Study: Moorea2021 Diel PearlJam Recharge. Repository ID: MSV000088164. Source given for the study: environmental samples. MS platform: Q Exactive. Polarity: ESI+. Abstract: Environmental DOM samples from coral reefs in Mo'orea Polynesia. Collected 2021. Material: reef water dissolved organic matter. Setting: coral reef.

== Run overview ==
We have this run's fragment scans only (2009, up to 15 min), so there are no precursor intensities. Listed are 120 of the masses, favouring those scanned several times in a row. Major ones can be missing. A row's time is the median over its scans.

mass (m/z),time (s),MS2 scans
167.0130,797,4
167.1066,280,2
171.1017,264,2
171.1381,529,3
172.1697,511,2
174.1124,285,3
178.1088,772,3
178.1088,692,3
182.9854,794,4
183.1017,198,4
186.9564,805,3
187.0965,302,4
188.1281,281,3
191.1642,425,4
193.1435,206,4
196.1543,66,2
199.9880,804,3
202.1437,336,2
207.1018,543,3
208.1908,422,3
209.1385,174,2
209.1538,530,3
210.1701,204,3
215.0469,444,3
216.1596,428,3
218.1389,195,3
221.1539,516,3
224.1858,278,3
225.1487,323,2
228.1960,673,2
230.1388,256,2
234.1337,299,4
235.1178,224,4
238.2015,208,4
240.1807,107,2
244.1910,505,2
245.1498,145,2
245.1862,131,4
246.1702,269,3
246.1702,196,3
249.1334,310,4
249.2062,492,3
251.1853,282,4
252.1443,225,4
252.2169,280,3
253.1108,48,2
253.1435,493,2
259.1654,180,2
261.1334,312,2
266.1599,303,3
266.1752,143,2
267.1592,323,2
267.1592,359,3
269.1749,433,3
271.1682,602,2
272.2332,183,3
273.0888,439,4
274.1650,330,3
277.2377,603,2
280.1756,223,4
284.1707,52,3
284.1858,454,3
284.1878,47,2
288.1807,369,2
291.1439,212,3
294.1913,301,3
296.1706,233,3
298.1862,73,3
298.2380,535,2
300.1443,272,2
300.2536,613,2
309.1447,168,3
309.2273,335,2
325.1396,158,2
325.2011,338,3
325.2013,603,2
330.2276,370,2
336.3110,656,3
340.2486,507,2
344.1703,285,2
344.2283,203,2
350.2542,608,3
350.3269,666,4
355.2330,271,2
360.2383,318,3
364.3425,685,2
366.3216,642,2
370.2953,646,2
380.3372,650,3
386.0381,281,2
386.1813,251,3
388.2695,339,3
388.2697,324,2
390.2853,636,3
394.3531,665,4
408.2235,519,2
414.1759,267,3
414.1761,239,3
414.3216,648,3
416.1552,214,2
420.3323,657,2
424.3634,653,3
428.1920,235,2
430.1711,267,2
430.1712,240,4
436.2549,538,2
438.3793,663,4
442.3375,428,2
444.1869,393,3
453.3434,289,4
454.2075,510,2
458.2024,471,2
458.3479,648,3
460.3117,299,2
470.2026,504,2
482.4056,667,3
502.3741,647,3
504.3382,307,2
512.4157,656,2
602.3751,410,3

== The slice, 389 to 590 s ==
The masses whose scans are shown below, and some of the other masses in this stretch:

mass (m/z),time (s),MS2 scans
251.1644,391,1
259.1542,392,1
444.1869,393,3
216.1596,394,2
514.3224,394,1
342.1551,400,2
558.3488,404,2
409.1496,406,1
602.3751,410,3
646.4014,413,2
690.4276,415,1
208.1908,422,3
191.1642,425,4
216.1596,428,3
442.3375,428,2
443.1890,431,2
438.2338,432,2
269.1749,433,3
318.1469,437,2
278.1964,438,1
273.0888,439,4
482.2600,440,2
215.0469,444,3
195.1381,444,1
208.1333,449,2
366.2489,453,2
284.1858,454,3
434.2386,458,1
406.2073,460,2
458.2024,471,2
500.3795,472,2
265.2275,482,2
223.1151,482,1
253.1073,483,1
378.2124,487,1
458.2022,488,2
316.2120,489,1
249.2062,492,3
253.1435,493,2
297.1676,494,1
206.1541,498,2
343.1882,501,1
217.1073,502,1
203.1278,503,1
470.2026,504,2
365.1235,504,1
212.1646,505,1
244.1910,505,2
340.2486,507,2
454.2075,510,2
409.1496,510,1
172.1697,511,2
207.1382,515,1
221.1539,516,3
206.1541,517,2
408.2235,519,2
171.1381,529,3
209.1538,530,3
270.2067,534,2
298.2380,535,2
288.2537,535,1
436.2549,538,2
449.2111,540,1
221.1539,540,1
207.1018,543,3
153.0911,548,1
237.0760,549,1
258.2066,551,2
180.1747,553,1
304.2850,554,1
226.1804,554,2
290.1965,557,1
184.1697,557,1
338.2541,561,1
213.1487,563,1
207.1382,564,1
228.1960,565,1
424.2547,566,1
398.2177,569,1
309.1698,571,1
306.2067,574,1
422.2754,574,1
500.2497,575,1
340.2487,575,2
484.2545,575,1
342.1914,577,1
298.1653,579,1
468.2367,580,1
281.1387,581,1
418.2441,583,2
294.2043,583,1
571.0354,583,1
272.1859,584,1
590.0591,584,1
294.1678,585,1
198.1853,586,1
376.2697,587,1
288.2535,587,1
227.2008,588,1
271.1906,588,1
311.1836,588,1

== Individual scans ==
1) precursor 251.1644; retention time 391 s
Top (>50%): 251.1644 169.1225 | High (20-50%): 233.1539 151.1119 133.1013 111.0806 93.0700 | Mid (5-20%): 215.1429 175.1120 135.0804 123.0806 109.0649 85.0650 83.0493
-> Ion formula C15H23O3+; adduct and structure open. Estimated probability 1.00.
Assigned peaks: 251.1644 C15H23O3+ (precursor); 233.1539 C15H21O2+ (loss of H2O); 215.1429 C15H19O+ (loss of 2 H2O); 175.1120 C12H15O+ (loss of C3H8O2); 169.1225 C10H17O2+ (loss of C5H6O); 151.1119 C10H15O+; 135.0804 C9H11O+; 133.1013 C10H13+; 123.0806 C8H11O+; 111.0806 C7H11O+; 109.0649 C7H9O+; 93.0700 C7H9+; 85.0650 C5H9O+; 83.0493 C5H7O+

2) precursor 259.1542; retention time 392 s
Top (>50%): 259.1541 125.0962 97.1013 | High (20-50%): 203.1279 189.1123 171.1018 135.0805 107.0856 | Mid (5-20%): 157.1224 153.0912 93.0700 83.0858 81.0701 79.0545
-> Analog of Diethyl 2-methyl-3-oxosuccinate (CCOC(=O)C(=O)C(C)C(=O)OCC); mass difference +56.0626, +C4H8. 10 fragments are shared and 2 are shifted. That gives C13H22O5 ([M+H]+). The link is tentative.
Assigned peaks: 259.1541 C13H23O5+ (precursor); 203.1279 C10H19O4+ (loss of C3H4O); 157.1224 C9H17O2+; 153.0912 C9H13O2+; 135.0805 C9H11O+; 125.0962 C8H13O+; 107.0856 C8H11+; 97.1013 C7H13+; 93.0700 C7H9+; 83.0858 C6H11+; 81.0701 C6H9+; 79.0545 C6H7+

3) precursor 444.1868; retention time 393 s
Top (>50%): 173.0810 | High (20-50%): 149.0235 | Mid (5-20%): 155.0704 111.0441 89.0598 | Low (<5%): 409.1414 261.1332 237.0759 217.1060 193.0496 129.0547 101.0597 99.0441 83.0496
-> Likely formula C20H26O10 ([M+NH4]+, ion C20H30NO10+). Estimated probability 0.98. Likely class: Carboxylic acids and derivatives.
Candidates for C20H26O10 [M+NH4]+, with the chance of each: O=C(O)CCCCC(=O)OCCOCCOCCOC(=O)c1ccccc1C(=O)O (in silico): 14%; something else: 86%
Assigned peaks: 261.1332 C12H21O6+; 173.0810 C8H13O4+; 155.0704 C8H11O3+; 149.0235 C8H5O3+; 111.0441 C6H7O2+; 89.0598 C4H9O2+

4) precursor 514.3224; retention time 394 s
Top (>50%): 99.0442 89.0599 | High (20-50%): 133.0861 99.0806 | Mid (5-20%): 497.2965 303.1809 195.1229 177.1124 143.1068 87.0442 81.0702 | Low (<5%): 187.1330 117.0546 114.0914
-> Likely formula C23H44O11 ([M+NH4]+, ion C23H48NO11+). Estimated probability 0.96.
Assigned peaks: 497.2965 C23H45O11+ (loss of NH3); 195.1229 C8H19O5+; 177.1124 C8H17O4+; 143.1068 C8H15O2+; 133.0861 C6H13O3+; 117.0546 C5H9O3+; 99.0806 C6H11O+; 99.0442 C5H7O2+; 89.0599 C4H9O2+; 87.0442 C4H7O2+; 81.0702 C6H9+

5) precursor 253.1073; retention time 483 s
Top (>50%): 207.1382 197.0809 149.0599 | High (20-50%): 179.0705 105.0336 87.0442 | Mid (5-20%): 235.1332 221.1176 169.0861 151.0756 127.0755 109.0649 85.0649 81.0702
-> Ion formula C13H17O5+; adduct and structure open. A better scan would help confirm this. Estimated probability 0.95.
Assigned peaks: 197.0809 C10H13O4+ (loss of C3H4O); 179.0705 C10H11O3+ (loss of C3H6O2); 169.0861 C9H13O3+ (loss of C4H4O2); 151.0756 C9H11O2+; 149.0599 C9H9O2+; 127.0755 C7H11O2+; 109.0649 C7H9O+; 105.0336 C7H5O+; 87.0442 C4H7O2+; 85.0649 C5H9O+; 81.0702 C6H9+

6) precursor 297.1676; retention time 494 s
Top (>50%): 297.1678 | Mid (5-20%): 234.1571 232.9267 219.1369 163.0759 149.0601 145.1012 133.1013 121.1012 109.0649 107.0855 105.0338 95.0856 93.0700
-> Likely formula C14H26O5 ([M+Na]+, ion C14H26NaO5+). Another ion of the same compound would help confirm this. Estimated probability 0.81.
Assigned peaks: 297.1678 C14H26NaO5+ (precursor); 163.0759 C10H11O2+; 149.0601 C9H9O2+; 145.1012 C11H13+; 133.1013 C10H13+; 121.1012 C9H13+; 109.0649 C7H9O+; 107.0855 C8H11+; 105.0338 C7H5O+; 95.0856 C7H11+; 93.0700 C7H9+

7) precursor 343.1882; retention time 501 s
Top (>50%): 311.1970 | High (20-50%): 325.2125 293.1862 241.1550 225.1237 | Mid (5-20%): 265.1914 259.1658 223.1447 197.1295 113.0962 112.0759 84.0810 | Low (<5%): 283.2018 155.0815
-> Precursor loses C6H10O4 to 197.1295. Fragments with one fitting formula: 113.0962 C7H13O+, 112.0759 C6H10NO+, 84.0810 C5H10N+. Often a marker: 84.0810 (lysine or pipecolate immonium); isomers are possible. Formula: undetermined. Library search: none.

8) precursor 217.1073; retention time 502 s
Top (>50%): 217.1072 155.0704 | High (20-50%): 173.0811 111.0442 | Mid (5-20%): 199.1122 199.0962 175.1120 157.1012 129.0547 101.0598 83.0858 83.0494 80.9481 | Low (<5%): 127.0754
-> [M+H]+ of C10H16O5; a weak lead is Lactone G (AA-DEG), O=C1CCCCC(=O)OCCOCCO1 or something close to it. Estimated probability 0.61.
Candidates for C10H16O5 [M+H]+, with the chance of each: Lactone G (AA-DEG), O=C1CCCCC(=O)OCCOCCO1: 42%; something else: 58%
Assigned peaks: 217.1072 C10H17O5+ (precursor); 199.0962 C10H15O4+ (loss of H2O); 173.0811 C8H13O4+ (loss of C2H4O); 155.0704 C8H11O3+ (loss of C2H6O2); 129.0547 C6H9O3+ (loss of C4H8O2); 127.0754 C7H11O2+ (loss of C3H6O3); 111.0442 C6H7O2+; 101.0598 C5H9O2+; 83.0858 C6H11+; 83.0494 C5H7O+

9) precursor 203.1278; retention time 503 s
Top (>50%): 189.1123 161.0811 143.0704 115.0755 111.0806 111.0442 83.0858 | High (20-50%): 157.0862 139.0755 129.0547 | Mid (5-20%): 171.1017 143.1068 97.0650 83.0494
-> Likely formula C10H18O4 ([M+H]+, ion C10H19O4+). Estimated probability 0.78.
Assigned peaks: 189.1123 C9H17O4+ (loss of CH2); 171.1017 C9H15O3+ (loss of CH4O); 161.0811 C7H13O4+ (loss of C3H6); 157.0862 C8H13O3+ (loss of C2H6O); 143.1068 C8H15O2+ (loss of C2H4O2); 143.0704 C7H11O3+ (loss of C3H8O); 139.0755 C8H11O2+; 129.0547 C6H9O3+ (loss of C4H10O); 115.0755 C6H11O2+ (loss of C4H8O2); 111.0806 C7H11O+ (loss of C3H8O3); 111.0442 C6H7O2+; 97.0650 C6H9O+; 83.0858 C6H11+; 83.0494 C5H7O+

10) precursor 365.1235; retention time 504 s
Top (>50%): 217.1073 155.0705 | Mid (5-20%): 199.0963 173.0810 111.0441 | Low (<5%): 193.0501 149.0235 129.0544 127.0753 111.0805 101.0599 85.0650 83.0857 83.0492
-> Likely formula C18H20O8 ([M+H]+, ion C18H21O8+). Estimated probability 0.73.
Candidates for C18H20O8 [M+H]+, with the chance of each: O=C1CCCCC(=O)OCCOC(=O)c2cccc(c2)C(=O)OCCO1: 18%; O=C1CCCCC(=O)OCCOC(=O)c2ccccc2C(=O)OCCO1 (in silico): 7%; something else: 75%
Assigned peaks: 217.1073 C10H17O5+; 199.0963 C10H15O4+; 173.0810 C8H13O4+; 155.0705 C8H11O3+; 129.0544 C6H9O3+; 111.0441 C6H7O2+; 83.0857 C6H11+; 83.0492 C5H7O+

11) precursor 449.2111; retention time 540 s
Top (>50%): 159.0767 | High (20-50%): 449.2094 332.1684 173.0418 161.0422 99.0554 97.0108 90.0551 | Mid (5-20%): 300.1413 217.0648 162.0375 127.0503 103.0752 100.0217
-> Formula candidates: C23H33N2O5S+, score 0.68. Top candidate: [M+H]+ of C23H32N2O5S. If C23H33N2O5S+: fragment formulas: 332.1684 C19H26NO2S+, 300.1413 C18H22NOS+, 173.0418 C11H9S+, 162.0375 C9H8NS+, 161.0422 C10H9S+, 159.0767 C6H11N2O3+, 127.0503 C5H7N2O2+, 103.0752 C5H11O2+, 100.0217 C4H6NS+, 99.0554 C4H7N2O+, 97.0108 C5H5S+, 90.0551 C3H8NO2+. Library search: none.

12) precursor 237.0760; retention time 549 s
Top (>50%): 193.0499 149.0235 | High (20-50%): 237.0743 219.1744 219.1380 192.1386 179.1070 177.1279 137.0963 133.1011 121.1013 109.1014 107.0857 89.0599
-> Tentative composition C12H13O5+. Estimated probability 0.87.
Assigned peaks: 237.0743 C12H13O5+ (precursor); 193.0499 C10H9O4+ (loss of C2H4O); 149.0235 C8H5O3+ (loss of C4H8O2); 137.0963 C9H13O+ (loss of C3O4); 121.1013 C9H13+; 107.0857 C8H11+; 89.0599 C4H9O2+

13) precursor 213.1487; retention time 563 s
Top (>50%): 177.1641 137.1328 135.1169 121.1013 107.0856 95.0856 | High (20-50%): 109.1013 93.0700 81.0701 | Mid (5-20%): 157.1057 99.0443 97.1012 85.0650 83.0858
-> Ion formula C12H21O3+; adduct and structure open. Estimated probability 1.00.
Assigned peaks: 137.1328 C10H17+ (loss of C2H4O3); 135.1169 C10H15+ (loss of C2H6O3); 121.1013 C9H13+ (loss of C3H8O3); 109.1013 C8H13+; 107.0856 C8H11+; 99.0443 C5H7O2+; 97.1012 C7H13+; 95.0856 C7H11+; 93.0700 C7H9+; 85.0650 C5H9O+; 83.0858 C6H11+; 81.0701 C6H9+

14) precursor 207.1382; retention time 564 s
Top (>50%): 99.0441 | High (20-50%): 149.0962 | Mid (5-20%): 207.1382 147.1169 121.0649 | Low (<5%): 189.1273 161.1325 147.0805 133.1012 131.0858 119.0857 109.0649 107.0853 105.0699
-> Ion formula C13H19O2+; adduct and structure open. Estimated probability 0.99.
Assigned peaks: 207.1382 C13H19O2+ (precursor); 149.0962 C10H13O+ (loss of C3H6O); 147.1169 C11H15+ (loss of C2H4O2); 121.0649 C8H9O+ (loss of C5H10O); 99.0441 C5H7O2+

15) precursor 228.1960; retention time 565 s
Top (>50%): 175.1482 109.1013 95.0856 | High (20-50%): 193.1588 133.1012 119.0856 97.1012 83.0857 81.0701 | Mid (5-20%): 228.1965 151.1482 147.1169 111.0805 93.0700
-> Ion formula C13H26NO2+; adduct and structure open. Estimated probability 1.00. Likely class: Fatty Acyls.
Assigned peaks: 228.1965 C13H26NO2+ (precursor); 193.1588 C13H21O+ (loss of H2O + NH3); 175.1482 C13H19+ (loss of 2 H2O + NH3); 151.1482 C11H19+ (loss of C2H7NO2); 147.1169 C11H15+; 133.1012 C10H13+; 119.0856 C9H11+; 111.0805 C7H11O+; 109.1013 C8H13+; 97.1012 C7H13+; 95.0856 C7H11+; 93.0700 C7H9+; 83.0857 C6H11+; 81.0701 C6H9+

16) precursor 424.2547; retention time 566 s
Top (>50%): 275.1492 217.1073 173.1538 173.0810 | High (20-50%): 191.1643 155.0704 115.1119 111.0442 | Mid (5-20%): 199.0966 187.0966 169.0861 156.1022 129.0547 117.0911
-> Likely formula C19H34O9 ([M+NH4]+, ion C19H38NO9+). Estimated probability 0.81.
Assigned peaks: 275.1492 C13H23O6+; 217.1073 C10H17O5+; 199.0966 C10H15O4+; 191.1643 C10H23O3+; 187.0966 C9H15O4+; 173.1538 C10H21O2+; 173.0810 C8H13O4+; 169.0861 C9H13O3+; 156.1022 C8H14NO2+; 155.0704 C8H11O3+; 129.0547 C6H9O3+; 117.0911 C6H13O2+; 115.1119 C7H15O+; 111.0442 C6H7O2+

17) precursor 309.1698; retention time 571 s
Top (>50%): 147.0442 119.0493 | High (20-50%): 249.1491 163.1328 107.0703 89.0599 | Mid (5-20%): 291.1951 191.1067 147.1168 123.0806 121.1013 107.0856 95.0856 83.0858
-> Ion formula C17H25O5+; adduct and structure open. Estimated probability 0.96.
Assigned peaks: 249.1491 C15H21O3+ (loss of C2H4O2); 191.1067 C12H15O2+; 163.1328 C8H19O3+; 147.1168 C11H15+; 147.0442 C9H7O2+; 123.0806 C8H11O+; 121.1013 C9H13+; 119.0493 C8H7O+; 107.0856 C8H11+; 107.0703 C4H11O3+; 95.0856 C7H11+; 83.0858 C6H11+

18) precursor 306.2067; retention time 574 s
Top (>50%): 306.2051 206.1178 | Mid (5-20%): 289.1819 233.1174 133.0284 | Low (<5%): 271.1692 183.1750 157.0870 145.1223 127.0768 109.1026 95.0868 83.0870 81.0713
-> Ion formula C18H28NO3+; adduct and structure open. Estimated probability 1.00.
Assigned peaks: 306.2051 C18H28NO3+ (precursor); 233.1174 C14H17O3+ (loss of C4H11N); 206.1178 C12H16NO2+; 133.0284 C8H5O2+

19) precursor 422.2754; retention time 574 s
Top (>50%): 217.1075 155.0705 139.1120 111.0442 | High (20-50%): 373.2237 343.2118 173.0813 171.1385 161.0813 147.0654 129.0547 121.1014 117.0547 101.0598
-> Likely formula C20H36O8 ([M+NH4]+, ion C20H40NO8+). Estimated probability 0.98.
Assigned peaks: 373.2237 C19H33O7+; 343.2118 C18H31O6+; 217.1075 C10H17O5+; 173.0813 C8H13O4+; 171.1385 C10H19O2+; 161.0813 C7H13O4+; 155.0705 C8H11O3+; 147.0654 C6H11O4+; 139.1120 C9H15O+; 129.0547 C6H9O3+; 121.1014 C9H13+; 117.0547 C5H9O3+; 111.0442 C6H7O2+; 101.0598 C5H9O2+

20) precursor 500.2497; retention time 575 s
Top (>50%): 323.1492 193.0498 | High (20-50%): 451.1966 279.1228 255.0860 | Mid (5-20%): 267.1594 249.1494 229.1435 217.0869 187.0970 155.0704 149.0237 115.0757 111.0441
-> Likely formula C24H34O10 ([M+NH4]+, ion C24H38NO10+). Estimated probability 0.98.
Assigned peaks: 451.1966 C23H31O9+; 323.1492 C17H23O6+; 279.1228 C15H19O5+; 267.1594 C15H23O4+; 255.0860 C12H15O6+; 249.1494 C15H21O3+; 229.1435 C12H21O4+; 217.0869 C13H13O3+; 193.0498 C10H9O4+; 187.0970 C9H15O4+; 155.0704 C8H11O3+; 149.0237 C8H5O3+; 115.0757 C6H11O2+; 111.0441 C6H7O2+

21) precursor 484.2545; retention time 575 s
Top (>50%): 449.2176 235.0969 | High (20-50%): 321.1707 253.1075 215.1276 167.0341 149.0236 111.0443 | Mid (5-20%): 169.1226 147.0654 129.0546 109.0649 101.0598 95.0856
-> Likely formula C24H34O9 ([M+NH4]+, ion C24H38NO9+). Estimated probability 0.92. Likely class: Carboxylic acids and derivatives.
Assigned peaks: 449.2176 C24H33O8+ (loss of H2O + NH3); 321.1707 C18H25O5+; 253.1075 C13H17O5+; 235.0969 C13H15O4+; 215.1276 C11H19O4+; 169.1226 C10H17O2+; 167.0341 C8H7O4+; 149.0236 C8H5O3+; 147.0654 C6H11O4+; 129.0546 C6H9O3+; 111.0443 C6H7O2+; 109.0649 C7H9O+; 101.0598 C5H9O2+; 95.0856 C7H11+

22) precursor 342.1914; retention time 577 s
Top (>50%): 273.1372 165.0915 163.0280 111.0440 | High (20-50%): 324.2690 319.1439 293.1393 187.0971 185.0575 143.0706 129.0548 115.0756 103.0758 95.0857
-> Tentative composition C17H28NO6+. Estimated probability 0.57.
Assigned peaks: 293.1393 C16H21O5+; 273.1372 C16H19NO3+•; 187.0971 C9H15O4+; 165.0915 C10H13O2+; 143.0706 C7H11O3+; 129.0548 C6H9O3+; 115.0756 C6H11O2+; 111.0440 C6H7O2+; 103.0758 C5H11O2+; 95.0857 C7H11+

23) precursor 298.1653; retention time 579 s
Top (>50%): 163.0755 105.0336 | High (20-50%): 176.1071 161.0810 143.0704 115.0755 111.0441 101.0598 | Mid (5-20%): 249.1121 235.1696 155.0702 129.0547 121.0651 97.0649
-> Ion formula C15H24NO5+; adduct and structure open. Estimated probability 0.99.
Assigned peaks: 249.1121 C14H17O4+; 176.1071 C11H14NO+; 163.0755 C10H11O2+; 161.0810 C7H13O4+; 155.0702 C8H11O3+; 143.0704 C7H11O3+; 129.0547 C6H9O3+; 121.0651 C8H9O+; 115.0755 C6H11O2+; 111.0441 C6H7O2+; 105.0336 C7H5O+; 101.0598 C5H9O2+; 97.0649 C6H9O+

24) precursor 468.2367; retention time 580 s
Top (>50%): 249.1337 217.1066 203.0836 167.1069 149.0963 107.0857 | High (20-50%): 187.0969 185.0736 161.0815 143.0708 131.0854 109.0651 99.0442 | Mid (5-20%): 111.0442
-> Formula candidates: C20H39NO9P+, score 0.80. If C20H39NO9P+: peaks explained: 249.1337 C11H21O6+, 217.1066 C10H17O5+, 203.0836 C9H16O3P+, 187.0969 C9H15O4+, 167.1069 C10H15O2+, 161.0815 C7H13O4+, 149.0963 C10H13O+, 143.0708 C7H11O3+, 131.0854 C10H11+, 111.0442 C6H7O2+, 109.0651 C7H9O+, 107.0857 C8H11+, 99.0442 C5H7O2+. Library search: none.

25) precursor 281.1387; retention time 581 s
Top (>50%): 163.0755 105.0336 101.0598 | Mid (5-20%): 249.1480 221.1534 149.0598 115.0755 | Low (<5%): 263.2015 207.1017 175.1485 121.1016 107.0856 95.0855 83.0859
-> Likely formula C15H20O5 ([M+H]+, ion C15H21O5+). Estimated probability 0.93. Likely class: Benzene and substituted derivatives.
Assigned peaks: 207.1017 C12H15O3+ (loss of C3H6O2); 175.1485 C13H19+; 163.0755 C10H11O2+; 149.0598 C9H9O2+; 121.1016 C9H13+; 115.0755 C6H11O2+; 107.0856 C8H11+; 105.0336 C7H5O+; 101.0598 C5H9O2+; 95.0855 C7H11+; 83.0859 C6H11+

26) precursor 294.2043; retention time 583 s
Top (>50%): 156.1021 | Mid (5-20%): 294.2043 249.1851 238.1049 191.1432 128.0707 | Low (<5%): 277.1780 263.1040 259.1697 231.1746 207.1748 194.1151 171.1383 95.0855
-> Likely formula C15H29NO3 ([M+Na]+, ion C15H29NNaO3+). Another ion of the same compound would help confirm this. Estimated probability 0.92.
Assigned peaks: 294.2043 C15H29NNaO3+ (precursor); 277.1780 C15H26NaO3+ (loss of NH3); 194.1151 C9H17NNaO2+; 191.1432 C13H19O+; 156.1021 C8H14NO2+; 128.0707 C6H10NO2+

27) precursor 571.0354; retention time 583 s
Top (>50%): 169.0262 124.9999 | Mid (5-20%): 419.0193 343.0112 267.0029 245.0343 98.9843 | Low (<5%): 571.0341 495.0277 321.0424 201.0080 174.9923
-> Likely formula C16H32Cl4O9P2 ([M+H]+, ion C16H33Cl4O9P2+). Estimated probability 0.78. Likely class: Organic phosphoric acids and derivatives.
Candidates for C16H32Cl4O9P2 [M+H]+, with the chance of each: CC(Cl)COP(=O)(OCCOCCOP(=O)(OCC(C)Cl)OCC(C)Cl)OCC(C)Cl: 22%; CC(CCl)OP(=O)(OCCOCCOP(=O)(OC(C)CCl)OC(C)CCl)OC(C)CCl: 19%; O=P(OCCCCl)(OCCCCl)OCCOCCOP(=O)(OCCCCl)OCCCCl: 4%; something else: 55%

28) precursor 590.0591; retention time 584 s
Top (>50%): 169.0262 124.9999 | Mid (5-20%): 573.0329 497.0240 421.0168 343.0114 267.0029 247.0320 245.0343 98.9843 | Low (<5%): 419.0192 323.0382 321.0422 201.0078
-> Tentative composition C16H36Cl4NO9P2+. What was isolated is the M+2 isotope of that ion. Estimated probability 0.53.

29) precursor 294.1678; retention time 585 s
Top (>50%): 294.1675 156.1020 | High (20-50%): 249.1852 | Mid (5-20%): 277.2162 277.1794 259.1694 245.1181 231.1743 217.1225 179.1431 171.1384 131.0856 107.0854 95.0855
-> Ion formula C14H25NNaO4+; adduct and structure open. Another ion of the same compound would help confirm this. Estimated probability 0.98.
Assigned peaks: 294.1675 C14H25NNaO4+ (precursor); 217.1225 C14H17O2+; 179.1431 C12H19O+; 171.1384 C10H19O2+; 156.1020 C8H14NO2+; 131.0856 C10H11+; 107.0854 C8H11+; 95.0855 C7H11+

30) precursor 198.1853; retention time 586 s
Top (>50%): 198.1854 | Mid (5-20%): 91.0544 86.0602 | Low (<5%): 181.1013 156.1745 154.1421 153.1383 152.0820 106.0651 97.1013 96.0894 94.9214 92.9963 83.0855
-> Tentatively the lipid FA 11:1 amide of methylamine (C12H23NO, [M+H]+). Estimated probability 0.51.
Assigned peaks: 198.1854 C12H24NO+ (precursor); 156.1745 C10H22N+ (loss of C2H2O); 97.1013 C7H13+; 91.0544 C7H7+; 86.0602 C4H8NO+; 83.0855 C6H11+

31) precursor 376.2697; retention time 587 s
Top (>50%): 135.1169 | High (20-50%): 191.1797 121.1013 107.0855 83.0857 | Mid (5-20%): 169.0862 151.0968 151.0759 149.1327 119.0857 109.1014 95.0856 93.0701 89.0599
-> Likely formula C19H34O6 ([M+NH4]+, ion C19H38NO6+). Estimated probability 0.71.
Assigned peaks: 191.1797 C14H23+; 169.0862 C9H13O3+; 151.0968 C6H15O4+; 151.0759 C9H11O2+; 149.1327 C11H17+; 135.1169 C10H15+; 121.1013 C9H13+; 119.0857 C9H11+; 109.1014 C8H13+; 107.0855 C8H11+; 95.0856 C7H11+; 93.0701 C7H9+; 89.0599 C4H9O2+; 83.0857 C6H11+

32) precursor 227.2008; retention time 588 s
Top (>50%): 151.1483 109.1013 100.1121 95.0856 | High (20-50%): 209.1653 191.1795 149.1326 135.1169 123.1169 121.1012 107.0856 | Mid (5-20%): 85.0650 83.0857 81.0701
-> Likely formula C14H26O2 ([M+H]+, ion C14H27O2+). Estimated probability 0.96.
Assigned peaks: 191.1795 C14H23+ (loss of 2 H2O); 151.1483 C11H19+ (loss of C3H8O2); 149.1326 C11H17+; 123.1169 C9H15+; 121.1012 C9H13+; 109.1013 C8H13+; 107.0856 C8H11+; 95.0856 C7H11+; 85.0650 C5H9O+; 83.0857 C6H11+; 81.0701 C6H9+

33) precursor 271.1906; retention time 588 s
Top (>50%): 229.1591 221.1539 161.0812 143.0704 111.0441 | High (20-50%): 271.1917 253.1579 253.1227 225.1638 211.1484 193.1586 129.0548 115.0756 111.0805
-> Tentative composition C15H27O4+. Estimated probability 0.84.
Assigned peaks: 271.1917 C15H27O4+ (precursor); 221.1539 C14H21O2+; 193.1586 C13H21O+ (loss of C2H6O3); 161.0812 C7H13O4+; 143.0704 C7H11O3+; 129.0548 C6H9O3+; 115.0756 C6H11O2+; 111.0805 C7H11O+; 111.0441 C6H7O2+

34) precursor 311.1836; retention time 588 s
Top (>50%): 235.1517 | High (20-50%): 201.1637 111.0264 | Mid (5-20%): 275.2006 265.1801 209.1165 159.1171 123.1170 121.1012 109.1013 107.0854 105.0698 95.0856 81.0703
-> Fragments with one fitting formula: 159.1171 C12H15+, 123.1170 C9H15+, 121.1012 C9H13+, 109.1013 C8H13+, 107.0854 C8H11+, 105.0698 C8H9+, 95.0856 C7H11+, 81.0703 C6H9+. Formula candidates: C21H27S+, score 0.14. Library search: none.

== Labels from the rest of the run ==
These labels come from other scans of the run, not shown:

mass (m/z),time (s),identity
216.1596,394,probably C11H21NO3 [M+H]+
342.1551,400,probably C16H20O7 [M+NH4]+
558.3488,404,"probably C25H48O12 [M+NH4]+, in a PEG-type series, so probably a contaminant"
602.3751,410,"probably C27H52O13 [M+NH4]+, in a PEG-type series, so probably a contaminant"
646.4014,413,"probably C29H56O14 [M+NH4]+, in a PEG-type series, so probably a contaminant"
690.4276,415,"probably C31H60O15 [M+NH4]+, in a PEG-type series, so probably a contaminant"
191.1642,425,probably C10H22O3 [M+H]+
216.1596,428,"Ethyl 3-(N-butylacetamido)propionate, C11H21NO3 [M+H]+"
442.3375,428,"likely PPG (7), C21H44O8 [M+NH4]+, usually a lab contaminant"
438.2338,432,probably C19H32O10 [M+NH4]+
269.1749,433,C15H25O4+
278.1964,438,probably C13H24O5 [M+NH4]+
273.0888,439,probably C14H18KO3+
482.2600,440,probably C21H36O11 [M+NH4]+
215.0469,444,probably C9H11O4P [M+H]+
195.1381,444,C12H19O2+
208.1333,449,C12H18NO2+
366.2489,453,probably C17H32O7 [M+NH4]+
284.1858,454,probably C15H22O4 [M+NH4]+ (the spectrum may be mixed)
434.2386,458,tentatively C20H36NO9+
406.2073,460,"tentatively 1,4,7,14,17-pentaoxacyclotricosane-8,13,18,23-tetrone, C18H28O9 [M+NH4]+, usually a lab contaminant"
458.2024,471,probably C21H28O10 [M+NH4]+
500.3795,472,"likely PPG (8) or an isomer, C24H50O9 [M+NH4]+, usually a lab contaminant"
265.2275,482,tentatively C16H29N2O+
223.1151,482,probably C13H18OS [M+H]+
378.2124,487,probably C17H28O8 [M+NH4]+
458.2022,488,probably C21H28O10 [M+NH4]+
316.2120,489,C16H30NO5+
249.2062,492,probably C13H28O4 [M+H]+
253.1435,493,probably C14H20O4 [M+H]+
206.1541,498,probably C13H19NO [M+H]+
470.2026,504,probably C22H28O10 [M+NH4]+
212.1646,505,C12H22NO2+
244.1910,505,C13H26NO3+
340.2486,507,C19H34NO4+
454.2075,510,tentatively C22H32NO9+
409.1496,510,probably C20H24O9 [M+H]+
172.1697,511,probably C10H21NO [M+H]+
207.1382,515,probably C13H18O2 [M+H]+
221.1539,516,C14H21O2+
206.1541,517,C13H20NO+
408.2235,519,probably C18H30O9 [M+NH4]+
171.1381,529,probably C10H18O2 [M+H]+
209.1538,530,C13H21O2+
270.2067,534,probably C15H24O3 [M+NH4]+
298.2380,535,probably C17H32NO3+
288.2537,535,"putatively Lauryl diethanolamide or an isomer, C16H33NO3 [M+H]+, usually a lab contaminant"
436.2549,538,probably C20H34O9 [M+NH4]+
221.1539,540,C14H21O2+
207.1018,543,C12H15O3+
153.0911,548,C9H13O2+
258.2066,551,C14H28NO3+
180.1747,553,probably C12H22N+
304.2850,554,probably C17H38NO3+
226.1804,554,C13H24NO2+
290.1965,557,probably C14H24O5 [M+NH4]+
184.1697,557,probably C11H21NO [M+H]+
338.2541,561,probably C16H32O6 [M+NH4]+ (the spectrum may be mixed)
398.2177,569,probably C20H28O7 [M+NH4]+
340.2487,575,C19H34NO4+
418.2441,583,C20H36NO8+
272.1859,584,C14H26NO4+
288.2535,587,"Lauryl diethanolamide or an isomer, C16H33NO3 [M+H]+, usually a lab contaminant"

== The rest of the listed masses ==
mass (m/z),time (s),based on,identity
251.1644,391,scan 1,C15H23O3+
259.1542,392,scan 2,probably C13H22O5 [M+H]+
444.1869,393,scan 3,probably C20H26O10 [M+NH4]+
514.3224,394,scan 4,"probably C23H44O11 [M+NH4]+, in a PEG-type series, so probably a contaminant"
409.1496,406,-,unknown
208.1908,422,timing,probably [M+NH4]+ of the molecule that gives 191.1642 (C10H22O3)
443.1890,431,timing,probably [M+Na]+ of the molecule that gives 438.2338 (C19H32O10)
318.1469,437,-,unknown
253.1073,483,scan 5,probably C13H17O5+
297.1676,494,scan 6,probably C14H26O5 [M+Na]+
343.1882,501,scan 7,unknown
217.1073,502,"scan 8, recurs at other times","tentatively Lactone G (AA-DEG) or an isomer, C10H16O5 [M+H]+, usually a lab contaminant (perhaps background, or a peak's tail)"
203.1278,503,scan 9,probably C10H18O4 [M+H]+
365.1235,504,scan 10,probably C18H20O8 [M+H]+
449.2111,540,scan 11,unknown
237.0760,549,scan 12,tentatively C12H13O5+
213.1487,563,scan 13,C12H21O3+
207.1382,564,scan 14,C13H19O2+
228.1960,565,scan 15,C13H26NO2+
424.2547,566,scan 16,probably C19H34O9 [M+NH4]+
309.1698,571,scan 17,C17H25O5+
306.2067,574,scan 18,C18H28NO3+
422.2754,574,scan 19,probably C20H36O8 [M+NH4]+
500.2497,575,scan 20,probably C24H34O10 [M+NH4]+
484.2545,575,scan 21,probably C24H34O9 [M+NH4]+
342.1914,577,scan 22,tentatively C17H28NO6+
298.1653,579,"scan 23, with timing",probably [M+NH4]+ of the molecule that gives 281.1387 (C15H20O5)
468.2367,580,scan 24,unknown
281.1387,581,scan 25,probably C15H20O5 [M+H]+
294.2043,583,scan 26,probably C15H29NO3 [M+Na]+
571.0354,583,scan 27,probably C16H32Cl4O9P2 [M+H]+
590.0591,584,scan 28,perhaps an isotope peak of C16H36Cl4NO9P2+
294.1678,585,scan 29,probably C14H25NNaO4+
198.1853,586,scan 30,"tentatively FA 11:1 amide of methylamine, C12H23NO [M+H]+"
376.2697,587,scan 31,probably C19H34O6 [M+NH4]+
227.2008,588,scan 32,probably C14H26O2 [M+H]+
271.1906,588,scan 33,tentatively C15H27O4+
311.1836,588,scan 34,unknown

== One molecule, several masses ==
- At 425 s, 2 masses probably come from one molecule, C10H22O3: 191.1642 [M+H]+ and 208.1908 [M+NH4]+.
- At 432 s, 2 masses probably come from one molecule, C19H32O10: 438.2338 [M+NH4]+ and 443.1890 [M+Na]+.
- At 581 s, 2 masses probably come from one molecule, C15H20O5: 281.1387 [M+H]+ and 298.1653 [M+NH4]+.